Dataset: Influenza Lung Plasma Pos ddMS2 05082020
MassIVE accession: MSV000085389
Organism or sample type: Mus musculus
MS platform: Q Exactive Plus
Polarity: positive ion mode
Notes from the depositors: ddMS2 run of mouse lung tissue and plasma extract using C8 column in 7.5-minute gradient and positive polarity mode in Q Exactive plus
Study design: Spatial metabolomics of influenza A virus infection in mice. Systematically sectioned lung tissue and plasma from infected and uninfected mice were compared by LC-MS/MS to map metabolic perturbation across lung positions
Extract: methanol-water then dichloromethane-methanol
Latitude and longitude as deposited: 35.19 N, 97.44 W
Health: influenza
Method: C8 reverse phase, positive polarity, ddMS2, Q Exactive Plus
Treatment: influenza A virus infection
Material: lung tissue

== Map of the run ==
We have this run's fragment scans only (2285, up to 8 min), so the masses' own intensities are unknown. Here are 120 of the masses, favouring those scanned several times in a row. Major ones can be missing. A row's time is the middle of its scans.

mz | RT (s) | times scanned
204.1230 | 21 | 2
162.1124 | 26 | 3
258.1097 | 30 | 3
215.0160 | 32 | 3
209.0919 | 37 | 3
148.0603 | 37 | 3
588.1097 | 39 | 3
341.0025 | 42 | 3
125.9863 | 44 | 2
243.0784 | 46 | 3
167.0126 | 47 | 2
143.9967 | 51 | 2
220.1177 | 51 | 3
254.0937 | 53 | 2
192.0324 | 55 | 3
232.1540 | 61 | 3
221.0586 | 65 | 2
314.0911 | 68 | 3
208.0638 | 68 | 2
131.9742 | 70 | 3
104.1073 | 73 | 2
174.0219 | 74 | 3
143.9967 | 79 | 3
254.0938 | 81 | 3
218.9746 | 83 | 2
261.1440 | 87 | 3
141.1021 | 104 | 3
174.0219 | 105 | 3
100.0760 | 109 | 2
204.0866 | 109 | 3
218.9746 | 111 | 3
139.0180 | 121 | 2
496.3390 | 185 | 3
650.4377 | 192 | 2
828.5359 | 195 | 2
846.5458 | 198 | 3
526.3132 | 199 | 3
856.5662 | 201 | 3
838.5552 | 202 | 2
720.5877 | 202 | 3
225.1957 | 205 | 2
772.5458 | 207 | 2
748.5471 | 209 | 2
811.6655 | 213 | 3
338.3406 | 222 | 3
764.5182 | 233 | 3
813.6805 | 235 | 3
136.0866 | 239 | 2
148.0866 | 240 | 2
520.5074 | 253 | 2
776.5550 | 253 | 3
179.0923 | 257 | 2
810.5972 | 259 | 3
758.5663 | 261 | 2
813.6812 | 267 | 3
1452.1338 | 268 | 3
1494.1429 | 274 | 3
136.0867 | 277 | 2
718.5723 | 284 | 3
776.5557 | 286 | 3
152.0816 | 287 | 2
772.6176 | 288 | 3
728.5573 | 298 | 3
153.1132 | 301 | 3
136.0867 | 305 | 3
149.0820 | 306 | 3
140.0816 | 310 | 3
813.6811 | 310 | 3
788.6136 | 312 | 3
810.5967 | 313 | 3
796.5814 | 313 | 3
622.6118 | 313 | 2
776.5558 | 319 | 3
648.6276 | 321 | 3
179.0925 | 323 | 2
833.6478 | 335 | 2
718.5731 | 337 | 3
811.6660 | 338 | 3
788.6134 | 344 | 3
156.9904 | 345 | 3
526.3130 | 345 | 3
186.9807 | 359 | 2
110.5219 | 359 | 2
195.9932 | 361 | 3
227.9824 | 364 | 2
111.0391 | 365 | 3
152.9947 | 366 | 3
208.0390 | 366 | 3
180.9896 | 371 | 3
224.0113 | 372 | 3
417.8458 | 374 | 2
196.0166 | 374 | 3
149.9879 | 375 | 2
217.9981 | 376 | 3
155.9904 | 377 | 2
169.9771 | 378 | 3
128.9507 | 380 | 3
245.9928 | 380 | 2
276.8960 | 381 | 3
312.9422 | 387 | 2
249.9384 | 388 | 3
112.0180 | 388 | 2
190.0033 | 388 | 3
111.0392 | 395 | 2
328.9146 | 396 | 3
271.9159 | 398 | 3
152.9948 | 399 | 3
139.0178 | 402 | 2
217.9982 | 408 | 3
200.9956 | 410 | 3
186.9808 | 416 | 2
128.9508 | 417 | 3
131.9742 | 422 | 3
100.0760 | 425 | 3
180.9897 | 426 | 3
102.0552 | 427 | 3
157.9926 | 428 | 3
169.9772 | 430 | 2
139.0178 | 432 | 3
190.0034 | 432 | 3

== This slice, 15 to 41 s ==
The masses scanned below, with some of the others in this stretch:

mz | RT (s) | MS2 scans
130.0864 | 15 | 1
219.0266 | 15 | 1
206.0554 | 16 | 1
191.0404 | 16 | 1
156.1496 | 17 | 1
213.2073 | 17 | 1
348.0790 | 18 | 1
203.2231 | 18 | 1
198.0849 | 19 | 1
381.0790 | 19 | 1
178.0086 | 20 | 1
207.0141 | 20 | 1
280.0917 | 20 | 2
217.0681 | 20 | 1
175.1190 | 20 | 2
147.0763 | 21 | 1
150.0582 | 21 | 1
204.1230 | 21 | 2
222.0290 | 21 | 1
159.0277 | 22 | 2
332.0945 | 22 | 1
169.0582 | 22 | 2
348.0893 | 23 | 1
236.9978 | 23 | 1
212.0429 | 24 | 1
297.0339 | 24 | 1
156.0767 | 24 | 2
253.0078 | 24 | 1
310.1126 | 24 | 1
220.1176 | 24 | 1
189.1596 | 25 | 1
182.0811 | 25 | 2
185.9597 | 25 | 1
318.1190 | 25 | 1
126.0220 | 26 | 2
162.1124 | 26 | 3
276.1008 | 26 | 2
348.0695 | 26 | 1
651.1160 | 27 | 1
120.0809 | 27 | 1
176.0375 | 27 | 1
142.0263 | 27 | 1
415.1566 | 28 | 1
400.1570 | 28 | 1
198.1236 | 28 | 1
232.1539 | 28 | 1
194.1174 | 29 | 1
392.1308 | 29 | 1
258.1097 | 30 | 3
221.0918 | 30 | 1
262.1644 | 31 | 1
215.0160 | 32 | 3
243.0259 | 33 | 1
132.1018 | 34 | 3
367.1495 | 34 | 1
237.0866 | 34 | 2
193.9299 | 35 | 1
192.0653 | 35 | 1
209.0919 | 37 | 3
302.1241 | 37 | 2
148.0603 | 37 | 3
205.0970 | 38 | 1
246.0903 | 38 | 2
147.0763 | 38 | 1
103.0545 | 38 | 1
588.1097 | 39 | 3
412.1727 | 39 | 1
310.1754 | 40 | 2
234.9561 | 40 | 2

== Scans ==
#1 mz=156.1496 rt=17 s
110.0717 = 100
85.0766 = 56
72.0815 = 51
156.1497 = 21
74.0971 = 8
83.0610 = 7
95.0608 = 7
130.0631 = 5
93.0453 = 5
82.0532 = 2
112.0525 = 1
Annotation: Ion formula probably C8H18N3+.
Assigned peaks: 156.1497 = C8H18N3+ precursor; 85.0766 = C4H9N2+ (C4H9N lost); 83.0610 = C4H7N2+ (C4H11N lost); 74.0971 = C4H12N+ (C4H6N2 lost); 72.0815 = C4H10N+ (C4H8N2 lost)

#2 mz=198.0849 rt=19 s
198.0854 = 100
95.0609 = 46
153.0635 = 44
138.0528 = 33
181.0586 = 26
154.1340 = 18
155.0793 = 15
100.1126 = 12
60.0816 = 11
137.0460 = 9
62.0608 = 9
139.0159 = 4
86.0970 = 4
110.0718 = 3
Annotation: [M+Na]+ of C6H13N3O3, probably Citrulline, NC(=O)NCCCC(N)C(=O)O. Likely class: Carboxylic acids and derivatives.
Assigned peaks: 198.0854 = C6H13N3NaO3+ precursor; 181.0586 = C6H10N2NaO3+ (NH3 lost); 155.0793 = C5H12N2NaO2+ (HNCO lost); 153.0635 = C5H10N2NaO2+ (CH3NO lost); 138.0528 = C5H9NNaO2+ (CH4N2O lost); 110.0718 = C5H8N3+; 95.0609 = C5H7N2+; 86.0970 = C5H12N+ (CHN2NaO3 lost); 62.0608 = C2H8NO+ (C4H5N2NaO2 lost); 60.0816 = C3H10N+ (C3H3N2NaO3 lost)
Ranked candidates for C6H13N3O3 [M+Na]+: Citrulline, NC(=O)NCCCC(N)C(=O)O, p=0.84; none of these, p=0.16

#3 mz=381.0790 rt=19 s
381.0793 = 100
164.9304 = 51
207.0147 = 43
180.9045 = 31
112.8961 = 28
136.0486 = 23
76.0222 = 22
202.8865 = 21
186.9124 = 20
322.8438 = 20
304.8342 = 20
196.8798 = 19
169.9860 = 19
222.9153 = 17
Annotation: Likely inorganic or metal-containing ion.

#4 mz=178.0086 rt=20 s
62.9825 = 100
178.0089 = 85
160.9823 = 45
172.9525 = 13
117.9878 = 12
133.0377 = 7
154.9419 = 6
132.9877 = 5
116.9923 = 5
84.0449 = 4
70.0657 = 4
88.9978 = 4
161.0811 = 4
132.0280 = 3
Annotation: Likely inorganic or metal-containing ion. A better scan would help confirm this.

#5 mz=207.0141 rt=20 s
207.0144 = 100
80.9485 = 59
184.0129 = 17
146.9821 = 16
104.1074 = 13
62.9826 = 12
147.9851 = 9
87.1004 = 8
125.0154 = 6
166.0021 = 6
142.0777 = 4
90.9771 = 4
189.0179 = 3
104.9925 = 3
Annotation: Ion formula probably C5H9KN2NaO3+. Another ion of the same compound would help confirm this.

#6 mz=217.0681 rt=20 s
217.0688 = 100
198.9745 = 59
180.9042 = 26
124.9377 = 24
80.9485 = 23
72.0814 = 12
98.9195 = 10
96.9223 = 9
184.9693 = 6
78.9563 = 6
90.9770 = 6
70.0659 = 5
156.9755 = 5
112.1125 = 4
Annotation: Likely inorganic or metal-containing ion. A better scan would help confirm this.

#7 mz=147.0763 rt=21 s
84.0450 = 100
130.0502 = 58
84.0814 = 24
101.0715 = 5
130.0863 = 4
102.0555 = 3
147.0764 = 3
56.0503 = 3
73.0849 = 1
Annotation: Neutral formula C5H10N2O3 ([M+H]+); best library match Glutamine, SMILES N=C(O)CCC(N)C(=O)O. Compound class: Organic acids and derivatives > Carboxylic acids and derivatives.
Assigned peaks: 147.0764 = C5H11N2O3+ precursor; 130.0502 = C5H8NO3+ (NH3 lost); 102.0555 = C4H8NO2+ (CH3NO lost); 101.0715 = C4H9N2O+ (CH2O2 lost); 84.0450 = C4H6NO+ (CH5NO2 lost); 56.0503 = C3H6N+ (C2H5NO3 lost)

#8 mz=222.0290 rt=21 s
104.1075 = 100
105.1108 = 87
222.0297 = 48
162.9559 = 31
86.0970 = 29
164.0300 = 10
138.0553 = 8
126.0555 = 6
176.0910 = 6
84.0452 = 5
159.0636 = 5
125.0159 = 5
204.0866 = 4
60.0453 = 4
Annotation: Ion formula probably C5H14KNO4P+. Another ion of the same compound would help confirm this.
Assigned peaks: 222.0297 = C5H14KNO4P+ precursor; 162.9559 = C2H5KO4P+ (C3H9N lost); 104.1075 = C5H14NO+ (KO3P lost); 86.0970 = C5H12N+ (H2KO4P lost); 84.0452 = C4H6NO+; 60.0453 = C2H6NO+ (C3H8KO3P lost)

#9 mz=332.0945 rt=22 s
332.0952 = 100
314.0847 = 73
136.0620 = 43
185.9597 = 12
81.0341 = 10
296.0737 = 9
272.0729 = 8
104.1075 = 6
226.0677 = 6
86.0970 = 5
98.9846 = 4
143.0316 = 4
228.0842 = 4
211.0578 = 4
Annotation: [M+Na]+ of C11H19NO9; best candidate, uncertain: N-acetylneuraminate, CC(=O)NC1C(O)CC(O)(C(=O)O)OC1C(O)C(O)CO. Likely class: Organooxygen compounds.
Assigned peaks: 332.0952 = C11H19NNaO9+ precursor; 314.0847 = C11H17NNaO8+ (H2O lost); 228.0842 = C8H15NNaO5+ (C3H4O4 lost); 211.0578 = C8H12NaO5+ (C3H7NO4 lost); 143.0316 = C4H8NaO4+ (C7H11NO5 lost); 136.0620 = C4H10NO4+ (C7H9NaO5 lost); 104.1075 = C5H14NO+; 86.0970 = C5H12N+; 81.0341 = C5H5O+
Ranked candidates for C11H19NO9 [M+Na]+: N-acetylneuraminate, CC(=O)NC1C(O)CC(O)(C(=O)O)OC1C(O)C(O)CO, p=0.60; Aceneuramic acid, CC(=O)NC(C(O)CC(=O)C(=O)O)C(O)C(O)C(O)CO, p=0.06; CC(=O)NC(O)(CC(=O)C(=O)O)CC(O)C(O)C(O)CO, p=0.04; CC(=O)NC1CC(O)(C(=O)O)OC(C(O)C(O)CO)C1O, p=0.03; none of these, p=0.27

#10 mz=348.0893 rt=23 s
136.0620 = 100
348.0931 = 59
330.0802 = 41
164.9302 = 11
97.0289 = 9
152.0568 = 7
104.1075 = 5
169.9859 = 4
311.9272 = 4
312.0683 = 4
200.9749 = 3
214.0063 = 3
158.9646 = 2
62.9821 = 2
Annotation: [M+Na]+ of C11H19NO10, probably N-Glycolylneuraminic acid, O=C(CO)NC1C(O)CC(O)(C(=O)O)OC1C(O)C(O)CO. Likely class: Organooxygen compounds.
Assigned peaks: 348.0931 = C11H19NNaO10+ precursor; 330.0802 = C11H17NNaO9+ (H2O lost); 152.0568 = C4H10NO5+ (C7H9NaO5 lost); 136.0620 = C4H10NO4+; 104.1075 = C5H14NO+; 97.0289 = C5H5O2+
Ranked candidates for C11H19NO10 [M+Na]+: N-Glycolylneuraminic acid, O=C(CO)NC1C(O)CC(O)(C(=O)O)OC1C(O)C(O)CO, p=0.82; none of these, p=0.18

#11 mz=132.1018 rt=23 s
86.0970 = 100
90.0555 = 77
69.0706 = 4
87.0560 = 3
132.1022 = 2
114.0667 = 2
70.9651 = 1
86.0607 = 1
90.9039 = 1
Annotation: [M+H]+ of C6H13NO2; a weak lead is Leucine, CC(C)CC(N)C(=O)O or something close to it. Likely class: Carboxylic acids and derivatives.
Assigned peaks: 132.1022 = C6H14NO2+ precursor; 90.0555 = C3H8NO2+ (C3H6 lost); 86.0970 = C5H12N+ (CH2O2 lost); 69.0706 = C5H9+ (CH5NO2 lost)

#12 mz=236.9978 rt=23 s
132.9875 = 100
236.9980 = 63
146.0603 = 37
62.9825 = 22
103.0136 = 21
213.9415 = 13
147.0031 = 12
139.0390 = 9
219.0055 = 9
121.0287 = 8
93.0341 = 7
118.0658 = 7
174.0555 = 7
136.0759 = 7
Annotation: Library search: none. No formula scored well.

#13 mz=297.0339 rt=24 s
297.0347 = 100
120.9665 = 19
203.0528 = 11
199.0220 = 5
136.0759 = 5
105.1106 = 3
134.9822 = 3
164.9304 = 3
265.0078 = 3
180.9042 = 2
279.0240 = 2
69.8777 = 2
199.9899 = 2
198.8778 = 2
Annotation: Ion formula probably C7H15NaO9P+.

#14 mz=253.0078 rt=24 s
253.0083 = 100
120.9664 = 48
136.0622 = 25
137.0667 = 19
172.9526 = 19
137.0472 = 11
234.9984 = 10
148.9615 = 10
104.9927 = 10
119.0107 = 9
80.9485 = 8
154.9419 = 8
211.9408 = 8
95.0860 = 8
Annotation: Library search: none. No formula scored well. Mass differences fit H2O to 234.9984, C5H8O4 to 120.9664.

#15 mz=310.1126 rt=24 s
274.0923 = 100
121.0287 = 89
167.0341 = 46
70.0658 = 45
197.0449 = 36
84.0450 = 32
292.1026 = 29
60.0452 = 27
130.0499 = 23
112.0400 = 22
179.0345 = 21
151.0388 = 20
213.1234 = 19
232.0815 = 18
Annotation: Appears at about the same time as scan 9, and together they fit one molecule, C11H19NO9, as [M+Na]+ there and [M+H]+ here. [M+H]+ of N-acetylneuraminate (C11H19NO9); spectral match. CC(=O)NC1C(O)CC(O)(C(=O)O)OC1C(O)C(O)CO Alternative with the same formula: Aceneuramic acid (CC(=O)NC(C(O)CC(=O)C(=O)O)C(O)C(O)C(O)CO). Belongs to Organic oxygen compounds / Organooxygen compounds.
Assigned peaks: 292.1026 = C11H18NO8+ (H2O lost); 274.0923 = C11H16NO7+ (2 H2O lost); 232.0815 = C9H14NO6+ (C2H6O3 lost); 197.0449 = C9H9O5+; 179.0345 = C9H7O4+; 167.0341 = C8H7O4+; 151.0388 = C8H7O3+; 130.0499 = C5H8NO3+ (C6H12O6 lost); 121.0287 = C7H5O2+; 112.0400 = C5H6NO2+ (C6H14O7 lost); 84.0450 = C4H6NO+; 60.0452 = C2H6NO+

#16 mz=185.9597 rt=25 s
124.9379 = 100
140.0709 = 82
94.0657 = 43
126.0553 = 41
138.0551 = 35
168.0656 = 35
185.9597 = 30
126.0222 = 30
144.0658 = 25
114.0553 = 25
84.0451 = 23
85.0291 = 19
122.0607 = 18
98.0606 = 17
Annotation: Likely inorganic or metal-containing ion. A better scan would help confirm this.

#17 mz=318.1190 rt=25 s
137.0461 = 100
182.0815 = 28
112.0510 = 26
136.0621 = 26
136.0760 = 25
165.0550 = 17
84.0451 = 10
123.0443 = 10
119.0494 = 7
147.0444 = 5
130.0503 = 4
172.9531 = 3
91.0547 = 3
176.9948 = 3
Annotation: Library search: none. Ranked ion formulas (unconfirmed): C14H16N5O4+, score 0.39. Small ions: 112.0510 C4H6N3O+, 84.0451 C4H6NO+.

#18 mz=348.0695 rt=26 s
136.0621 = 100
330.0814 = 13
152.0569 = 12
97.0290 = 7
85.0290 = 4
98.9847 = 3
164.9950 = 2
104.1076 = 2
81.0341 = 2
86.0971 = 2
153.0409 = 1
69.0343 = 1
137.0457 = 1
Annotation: Appears at about the same time as scan 15, and the two masses fit one molecule, C11H19NO9, as [M+H]+ there and [M+K]+ here. Going by this scan only: Likely 3'-AMP, Nc1ncnc2c1ncn2C1OC(CO)C(OP(=O)(O)O)C1O or a close isomer (C10H14N5O7P, [M+H]+). Likely class: Purine nucleotides.
Assigned peaks: 136.0621 = C5H6N5+; 97.0290 = C5H5O2+
Ranked candidates for C10H14N5O7P [M+H]+: 3'-AMP, Nc1ncnc2c1ncn2C1OC(CO)C(OP(=O)(O)O)C1O, p=0.44; 2'-Adenylic acid, Nc1ncnc2c1ncn2C1OC(CO)C(O)C1OP(=O)(O)O, p=0.14; adenosine 5'-monophosphate, Nc1ncnc2c1ncn2C1OC(COP(=O)(O)O)C(O)C1O, p=0.05; none of these, p=0.37

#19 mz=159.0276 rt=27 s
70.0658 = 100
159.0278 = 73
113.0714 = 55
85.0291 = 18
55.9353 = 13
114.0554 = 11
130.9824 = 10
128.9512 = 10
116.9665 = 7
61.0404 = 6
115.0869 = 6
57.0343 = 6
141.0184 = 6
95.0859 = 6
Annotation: Likely inorganic or metal-containing ion. A better scan would help confirm this.

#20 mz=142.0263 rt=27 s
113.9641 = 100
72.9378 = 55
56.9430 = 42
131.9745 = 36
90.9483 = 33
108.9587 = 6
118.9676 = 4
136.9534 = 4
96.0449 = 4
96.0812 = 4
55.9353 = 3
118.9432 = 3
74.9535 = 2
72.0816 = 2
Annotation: Likely inorganic or metal-containing ion.

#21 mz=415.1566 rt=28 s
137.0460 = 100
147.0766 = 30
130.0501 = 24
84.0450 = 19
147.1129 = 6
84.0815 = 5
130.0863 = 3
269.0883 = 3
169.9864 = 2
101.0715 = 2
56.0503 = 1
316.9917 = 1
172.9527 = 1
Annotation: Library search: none. Ranked ion formulas (unconfirmed): C15H23N6O8+, score 0.47. Small ions: 147.1129 C6H15N2O2+, 147.0766 C5H11N2O3+, 130.0501 C5H8NO3+, 84.0815 C5H10N+, 84.0450 C4H6NO+. Often a marker: 84.0450 (glutamate or glutamine fragment); isomers are possible.

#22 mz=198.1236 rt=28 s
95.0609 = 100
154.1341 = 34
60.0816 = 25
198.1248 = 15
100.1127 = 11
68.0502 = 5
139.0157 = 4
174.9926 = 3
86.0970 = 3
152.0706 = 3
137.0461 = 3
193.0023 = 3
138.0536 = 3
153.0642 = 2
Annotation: [M+H]+ of C9H15N3O2; best candidate, uncertain: Hercynine, C[N+](C)(C)C(Cc1cnc[nH]1)C(=O)[O-]. Likely class: Carboxylic acids and derivatives.
Assigned peaks: 198.1248 = C9H16N3O2+ precursor; 154.1341 = C8H16N3+ (CO2 lost); 100.1127 = C6H14N+ (C3H2N2O2 lost); 95.0609 = C5H7N2+ (C4H9NO2 lost); 68.0502 = C4H6N+ (C5H10N2O2 lost); 60.0816 = C3H10N+ (C6H6N2O2 lost)
Ranked candidates for C9H15N3O2 [M+H]+: Hercynine, C[N+](C)(C)C(Cc1cnc[nH]1)C(=O)[O-], p=0.69; none of these, p=0.31

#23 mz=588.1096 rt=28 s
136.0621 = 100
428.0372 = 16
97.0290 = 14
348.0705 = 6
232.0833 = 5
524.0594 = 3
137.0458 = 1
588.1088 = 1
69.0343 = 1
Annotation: Likely CCOC1OC(COP(=O)(O)OP(=O)(O)OCC2OC(n3cnc4c(N)ncnc43)C(O)C2O)C(O)C1O or a close isomer (C17H27N5O14P2, [M+H]+). Likely class: Purine nucleotides.
Assigned peaks: 588.1088 = C17H28N5O14P2+ precursor; 136.0621 = C5H6N5+; 97.0290 = C5H5O2+

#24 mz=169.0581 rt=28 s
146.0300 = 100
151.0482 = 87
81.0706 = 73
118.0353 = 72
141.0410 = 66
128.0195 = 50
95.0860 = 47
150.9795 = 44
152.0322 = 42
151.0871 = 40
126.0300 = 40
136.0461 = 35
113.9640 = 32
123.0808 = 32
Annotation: Appears at about the same time as scan 7, and together they fit one molecule, C5H10N2O3, as [M+H]+ there and [M+Na]+ here. So this ion is probably C5H10N2NaO3+.

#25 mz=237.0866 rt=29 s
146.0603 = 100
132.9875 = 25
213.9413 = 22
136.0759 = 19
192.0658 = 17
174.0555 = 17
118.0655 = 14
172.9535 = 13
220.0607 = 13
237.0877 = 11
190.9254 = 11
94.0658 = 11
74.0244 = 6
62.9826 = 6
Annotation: [M+H]+ of C11H12N2O4; best candidate, uncertain: Formylkynurenine, NC(CC(=O)c1ccccc1NC=O)C(=O)O.
Assigned peaks: 237.0877 = C11H13N2O4+ precursor; 220.0607 = C11H10NO4+ (NH3 lost); 192.0658 = C10H10NO3+ (CH3NO lost); 174.0555 = C10H8NO2+ (CH5NO2 lost); 146.0603 = C9H8NO+ (C2H5NO3 lost); 136.0759 = C8H10NO+ (C3H3NO3 lost); 118.0655 = C8H8N+ (C3H5NO4 lost); 94.0658 = C6H8N+ (C5H5NO4 lost); 74.0244 = C2H4NO2+ (C9H9NO2 lost)
Ranked candidates for C11H12N2O4 [M+H]+: Formylkynurenine, NC(CC(=O)c1ccccc1NC=O)C(=O)O, p=0.58; 4-(2-aminophenyl)-2-formamido-4-oxobutanoic acid, Nc1ccccc1C(=O)CC(NC=O)C(=O)O, p=0.03; none of these, p=0.39

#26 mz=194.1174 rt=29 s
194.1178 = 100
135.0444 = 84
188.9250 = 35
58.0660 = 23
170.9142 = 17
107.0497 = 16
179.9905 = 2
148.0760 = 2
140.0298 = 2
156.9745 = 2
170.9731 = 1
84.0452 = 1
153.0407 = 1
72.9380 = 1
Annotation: [M]+ of C11H16NO2; a weak lead is (4-carboxyphenyl)methyl-trimethylazanium, C[N+](C)(C)Cc1ccc(C(=O)O)cc1 or something close to it. Likely class: Benzene and substituted derivatives.
Assigned peaks: 194.1178 = C11H16NO2+ precursor; 135.0444 = C8H7O2+ (C3H9N lost); 107.0497 = C7H7O+ (C4H9NO lost); 58.0660 = C3H8N+ (C8H8O2 lost)
Ranked candidates for C11H16NO2 [M]+: (4-carboxyphenyl)methyl-trimethylazanium, C[N+](C)(C)Cc1ccc(C(=O)O)cc1, p=0.46; (3-carboxyphenyl)methyl-trimethylazanium, C[N+](C)(C)Cc1cccc(C(=O)O)c1, p=0.03; none of these, p=0.51

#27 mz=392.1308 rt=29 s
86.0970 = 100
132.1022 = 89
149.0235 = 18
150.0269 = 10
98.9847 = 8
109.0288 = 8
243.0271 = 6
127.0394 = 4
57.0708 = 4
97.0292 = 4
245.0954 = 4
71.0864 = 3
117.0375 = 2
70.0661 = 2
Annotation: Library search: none. Ranked ion formulas (unconfirmed): C17H23NNaO8+, score 0.17; C14H27KNO9+, score 0.16. Small ions: 109.0288 C6H5O2+, 86.0970 C5H12N+. Often a marker: 86.0970 (leucine or isoleucine immonium); isomers are possible.

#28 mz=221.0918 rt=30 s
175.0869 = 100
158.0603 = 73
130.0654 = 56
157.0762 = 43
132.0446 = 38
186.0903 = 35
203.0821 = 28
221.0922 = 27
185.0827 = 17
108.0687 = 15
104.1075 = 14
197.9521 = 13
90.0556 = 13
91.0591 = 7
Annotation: [M+H]+ of C11H12N2O3; best candidate, uncertain: Oxindolylalanine, NC(CC1C(=O)Nc2ccccc21)C(=O)O.
Assigned peaks: 221.0922 = C11H13N2O3+ precursor; 203.0821 = C11H11N2O2+ (H2O lost); 175.0869 = C10H11N2O+ (CH2O2 lost); 158.0603 = C10H8NO+ (CH5NO2 lost); 157.0762 = C10H9N2+ (CH2O2 + H2O lost); 132.0446 = C8H6NO+ (C3H7NO2 lost); 130.0654 = C9H8N+ (C2H5NO3 lost); 108.0687 = C6H8N2+•; 90.0556 = C3H8NO2+ (C8H5NO lost)
Ranked candidates for C11H12N2O3 [M+H]+: Oxindolylalanine, NC(CC1C(=O)Nc2ccccc21)C(=O)O, p=0.60; O=C(O)C1CC2c3ccccc3NOC2N1, p=0.04; 2-(3-amino-2-oxo-3,4-dihydro-1H-quinolin-4-yl)acetic acid, NC1C(=O)Nc2ccccc2C1CC(=O)O, p=0.04; O=C(O)C1CC2(O)c3ccccc3NC2N1, p=0.03; none of these, p=0.29

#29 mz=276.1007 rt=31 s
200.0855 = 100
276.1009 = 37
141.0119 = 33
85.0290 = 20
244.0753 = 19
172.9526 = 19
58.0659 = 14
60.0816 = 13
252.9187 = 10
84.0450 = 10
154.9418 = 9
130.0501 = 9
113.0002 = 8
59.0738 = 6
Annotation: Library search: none. Ranked ion formulas (unconfirmed): C10H18N3O4S+, score 0.56. Top candidate: [M+H]+ of C10H17N3O4S. Under C10H18N3O4S+: peaks explained: 244.0753 C9H14N3O3S+, 200.0855 C8H14N3OS+, 141.0119 C5H5N2OS+, 130.0501 C5H8NO3+, 85.0290 C4H5O2+, 84.0450 C4H6NO+, 60.0816 C3H10N+, 58.0659 C3H8N+. Mass differences fit CH4O to 244.0753.

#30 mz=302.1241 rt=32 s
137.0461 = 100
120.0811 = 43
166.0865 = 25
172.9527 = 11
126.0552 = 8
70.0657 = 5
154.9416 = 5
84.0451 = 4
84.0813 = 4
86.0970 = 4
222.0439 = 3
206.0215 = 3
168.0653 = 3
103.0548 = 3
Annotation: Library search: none. Ranked ion formulas (unconfirmed): C14H24NO2S2+, score 0.24. Small ions: 120.0811 C8H10N+, 70.0657 C4H8N+. Often a marker: 120.0811 (phenylalanine immonium); isomers are possible.

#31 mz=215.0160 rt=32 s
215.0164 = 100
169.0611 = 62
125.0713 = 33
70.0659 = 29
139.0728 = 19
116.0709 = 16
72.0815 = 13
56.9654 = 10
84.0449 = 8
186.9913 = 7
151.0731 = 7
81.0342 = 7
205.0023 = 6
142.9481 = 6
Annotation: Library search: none. No formula scored well.

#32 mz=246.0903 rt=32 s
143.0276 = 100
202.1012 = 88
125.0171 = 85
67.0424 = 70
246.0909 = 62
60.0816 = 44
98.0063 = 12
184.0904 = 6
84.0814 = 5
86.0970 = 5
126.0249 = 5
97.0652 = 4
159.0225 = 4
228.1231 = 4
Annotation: C9H16N3O3S+; most likely C9H16N3O3S as [M]+. No structure assigned. Likely class: Carboxylic acids and derivatives.
Assigned peaks: 246.0909 = C9H16N3O3S+ precursor; 202.1012 = C8H16N3OS+ (CO2 lost); 184.0904 = C8H14N3S+ (CH2O3 lost); 159.0225 = C5H7N2O2S+ (C4H9NO lost); 143.0276 = C5H7N2OS+ (C4H9NO2 lost); 125.0171 = C5H5N2S+ (C4H11NO3 lost); 98.0063 = C4H4NS+ (C5H12N2O3 lost); 97.0652 = C6H9O+ (C3H7N3O2S lost); 86.0970 = C5H12N+ (C4H4N2O3S lost); 84.0814 = C5H10N+ (C4H6N2O3S lost); 60.0816 = C3H10N+ (C6H6N2O3S lost)
Ranked candidates: C[N+](C)(C)C(C(=O)[O-])C(O)c1c[nH]c(=S)[nH]1 as [M+H]+, p=0.27; C[N+](C)(C)C(Cc1cnc(SO)[nH]1)C(=O)O as [M]+, p=0.21; none of these, p=0.52

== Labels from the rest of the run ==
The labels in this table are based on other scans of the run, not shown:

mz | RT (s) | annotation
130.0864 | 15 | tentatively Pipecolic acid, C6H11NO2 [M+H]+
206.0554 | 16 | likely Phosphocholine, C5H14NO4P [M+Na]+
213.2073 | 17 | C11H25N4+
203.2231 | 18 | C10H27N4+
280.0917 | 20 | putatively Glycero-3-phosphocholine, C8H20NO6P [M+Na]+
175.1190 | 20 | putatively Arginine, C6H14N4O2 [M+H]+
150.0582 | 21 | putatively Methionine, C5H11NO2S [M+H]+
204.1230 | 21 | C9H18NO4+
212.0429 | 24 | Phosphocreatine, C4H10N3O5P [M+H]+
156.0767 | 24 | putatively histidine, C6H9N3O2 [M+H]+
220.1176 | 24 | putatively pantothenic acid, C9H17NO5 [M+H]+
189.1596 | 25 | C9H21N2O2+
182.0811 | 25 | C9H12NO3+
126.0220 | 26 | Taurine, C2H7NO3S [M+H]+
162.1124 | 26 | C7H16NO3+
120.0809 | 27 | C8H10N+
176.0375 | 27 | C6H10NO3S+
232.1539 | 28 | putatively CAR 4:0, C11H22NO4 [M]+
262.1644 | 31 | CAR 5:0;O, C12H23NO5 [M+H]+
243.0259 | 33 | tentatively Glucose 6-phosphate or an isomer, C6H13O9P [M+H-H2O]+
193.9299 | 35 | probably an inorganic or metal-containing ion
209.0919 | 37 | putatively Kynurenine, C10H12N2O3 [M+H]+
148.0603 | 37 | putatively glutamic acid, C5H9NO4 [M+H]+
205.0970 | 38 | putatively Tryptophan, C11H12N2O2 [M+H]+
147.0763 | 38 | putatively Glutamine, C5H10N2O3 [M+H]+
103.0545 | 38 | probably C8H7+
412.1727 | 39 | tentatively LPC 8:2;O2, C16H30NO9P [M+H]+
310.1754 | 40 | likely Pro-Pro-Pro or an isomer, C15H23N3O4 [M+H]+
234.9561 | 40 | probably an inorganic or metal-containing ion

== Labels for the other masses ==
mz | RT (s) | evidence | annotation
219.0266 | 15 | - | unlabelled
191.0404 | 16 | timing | probably [M+2Na-H]+ of the molecule that gives 147.0763 (putatively Glutamine)
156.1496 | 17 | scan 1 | tentatively C8H18N3+
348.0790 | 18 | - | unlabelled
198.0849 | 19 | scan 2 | likely Citrulline, C6H13N3O3 [M+Na]+
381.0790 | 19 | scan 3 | probably an inorganic or metal-containing ion
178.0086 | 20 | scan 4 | probably an inorganic or metal-containing ion
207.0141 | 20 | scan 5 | tentatively C5H9KN2NaO3+
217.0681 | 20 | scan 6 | probably an inorganic or metal-containing ion
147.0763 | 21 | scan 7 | putatively Glutamine, C5H10N2O3 [M+H]+
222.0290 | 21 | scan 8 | tentatively C5H14KNO4P+
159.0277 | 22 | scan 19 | probably an inorganic or metal-containing ion
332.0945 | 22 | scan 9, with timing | probably [M+Na]+ of the molecule that gives 310.1126 (putatively N-acetylneuraminate or an isomer)
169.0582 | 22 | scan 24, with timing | probably [M+Na]+ of the molecule that gives 147.0763 (putatively Glutamine)
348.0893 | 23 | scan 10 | likely N-Glycolylneuraminic acid, C11H19NO10 [M+Na]+
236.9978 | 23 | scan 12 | unlabelled
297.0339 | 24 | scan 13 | tentatively C7H15NaO9P+
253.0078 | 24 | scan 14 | unlabelled
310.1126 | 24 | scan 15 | putatively N-acetylneuraminate or an isomer, C11H19NO9 [M+H]+
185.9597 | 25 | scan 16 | probably an inorganic or metal-containing ion
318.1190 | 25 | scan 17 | unlabelled
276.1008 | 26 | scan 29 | unlabelled
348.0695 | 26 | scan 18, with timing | likely 3'-AMP or an isomer, C10H14N5O7P [M+H]+, though it may just be [M+K]+ of the molecule that gives 310.1126 (putatively N-acetylneuraminate or an isomer)
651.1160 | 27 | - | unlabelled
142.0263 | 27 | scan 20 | probably an inorganic or metal-containing ion
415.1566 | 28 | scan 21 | unlabelled
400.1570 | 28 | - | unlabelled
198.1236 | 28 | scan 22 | tentatively Hercynine, C9H15N3O2 [M+H]+
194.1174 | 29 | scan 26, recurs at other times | tentatively (4-carboxyphenyl)methyl-trimethylazanium or an isomer, C11H16NO2 [M]+, usually a lab contaminant (perhaps background, or a peak's tail)
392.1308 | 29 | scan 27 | unlabelled
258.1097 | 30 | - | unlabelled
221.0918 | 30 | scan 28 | tentatively Oxindolylalanine, C11H12N2O3 [M+H]+
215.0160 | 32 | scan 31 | unlabelled
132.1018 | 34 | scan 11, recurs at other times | tentatively Leucine or an isomer, C6H13NO2 [M+H]+ (perhaps background, or a peak's tail)
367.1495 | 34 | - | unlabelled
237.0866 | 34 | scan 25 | tentatively Formylkynurenine, C11H12N2O4 [M+H]+
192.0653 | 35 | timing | probably [M+H-NH3]+ of the molecule that gives 209.0919 (putatively Kynurenine)
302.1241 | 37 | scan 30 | unlabelled
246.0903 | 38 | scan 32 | probably C9H16N3O3S [M]+
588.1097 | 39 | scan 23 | likely CCOC1OC(COP(=O)(O)OP(=O)(O)OCC2OC(n3cnc4c(N)ncnc43)C(O)C2O)C(O)C1O or an isomer, C17H27N5O14P2 [M+H]+

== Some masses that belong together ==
- At 21 s, 3 masses probably come from one molecule, putatively Glutamine (C5H10N2O3): 147.0763 [M+H]+, 169.0582 [M+Na]+ and 191.0404 [M+2Na-H]+.
- At 24 s, 2 masses probably come from one molecule, putatively N-acetylneuraminate or an isomer (C11H19NO9): 310.1126 [M+H]+ and 332.0945 [M+Na]+.
- At 37 s, 2 masses probably come from one molecule, putatively Kynurenine (C10H12N2O3): 209.0919 [M+H]+ and 192.0653 [M+H-NH3]+.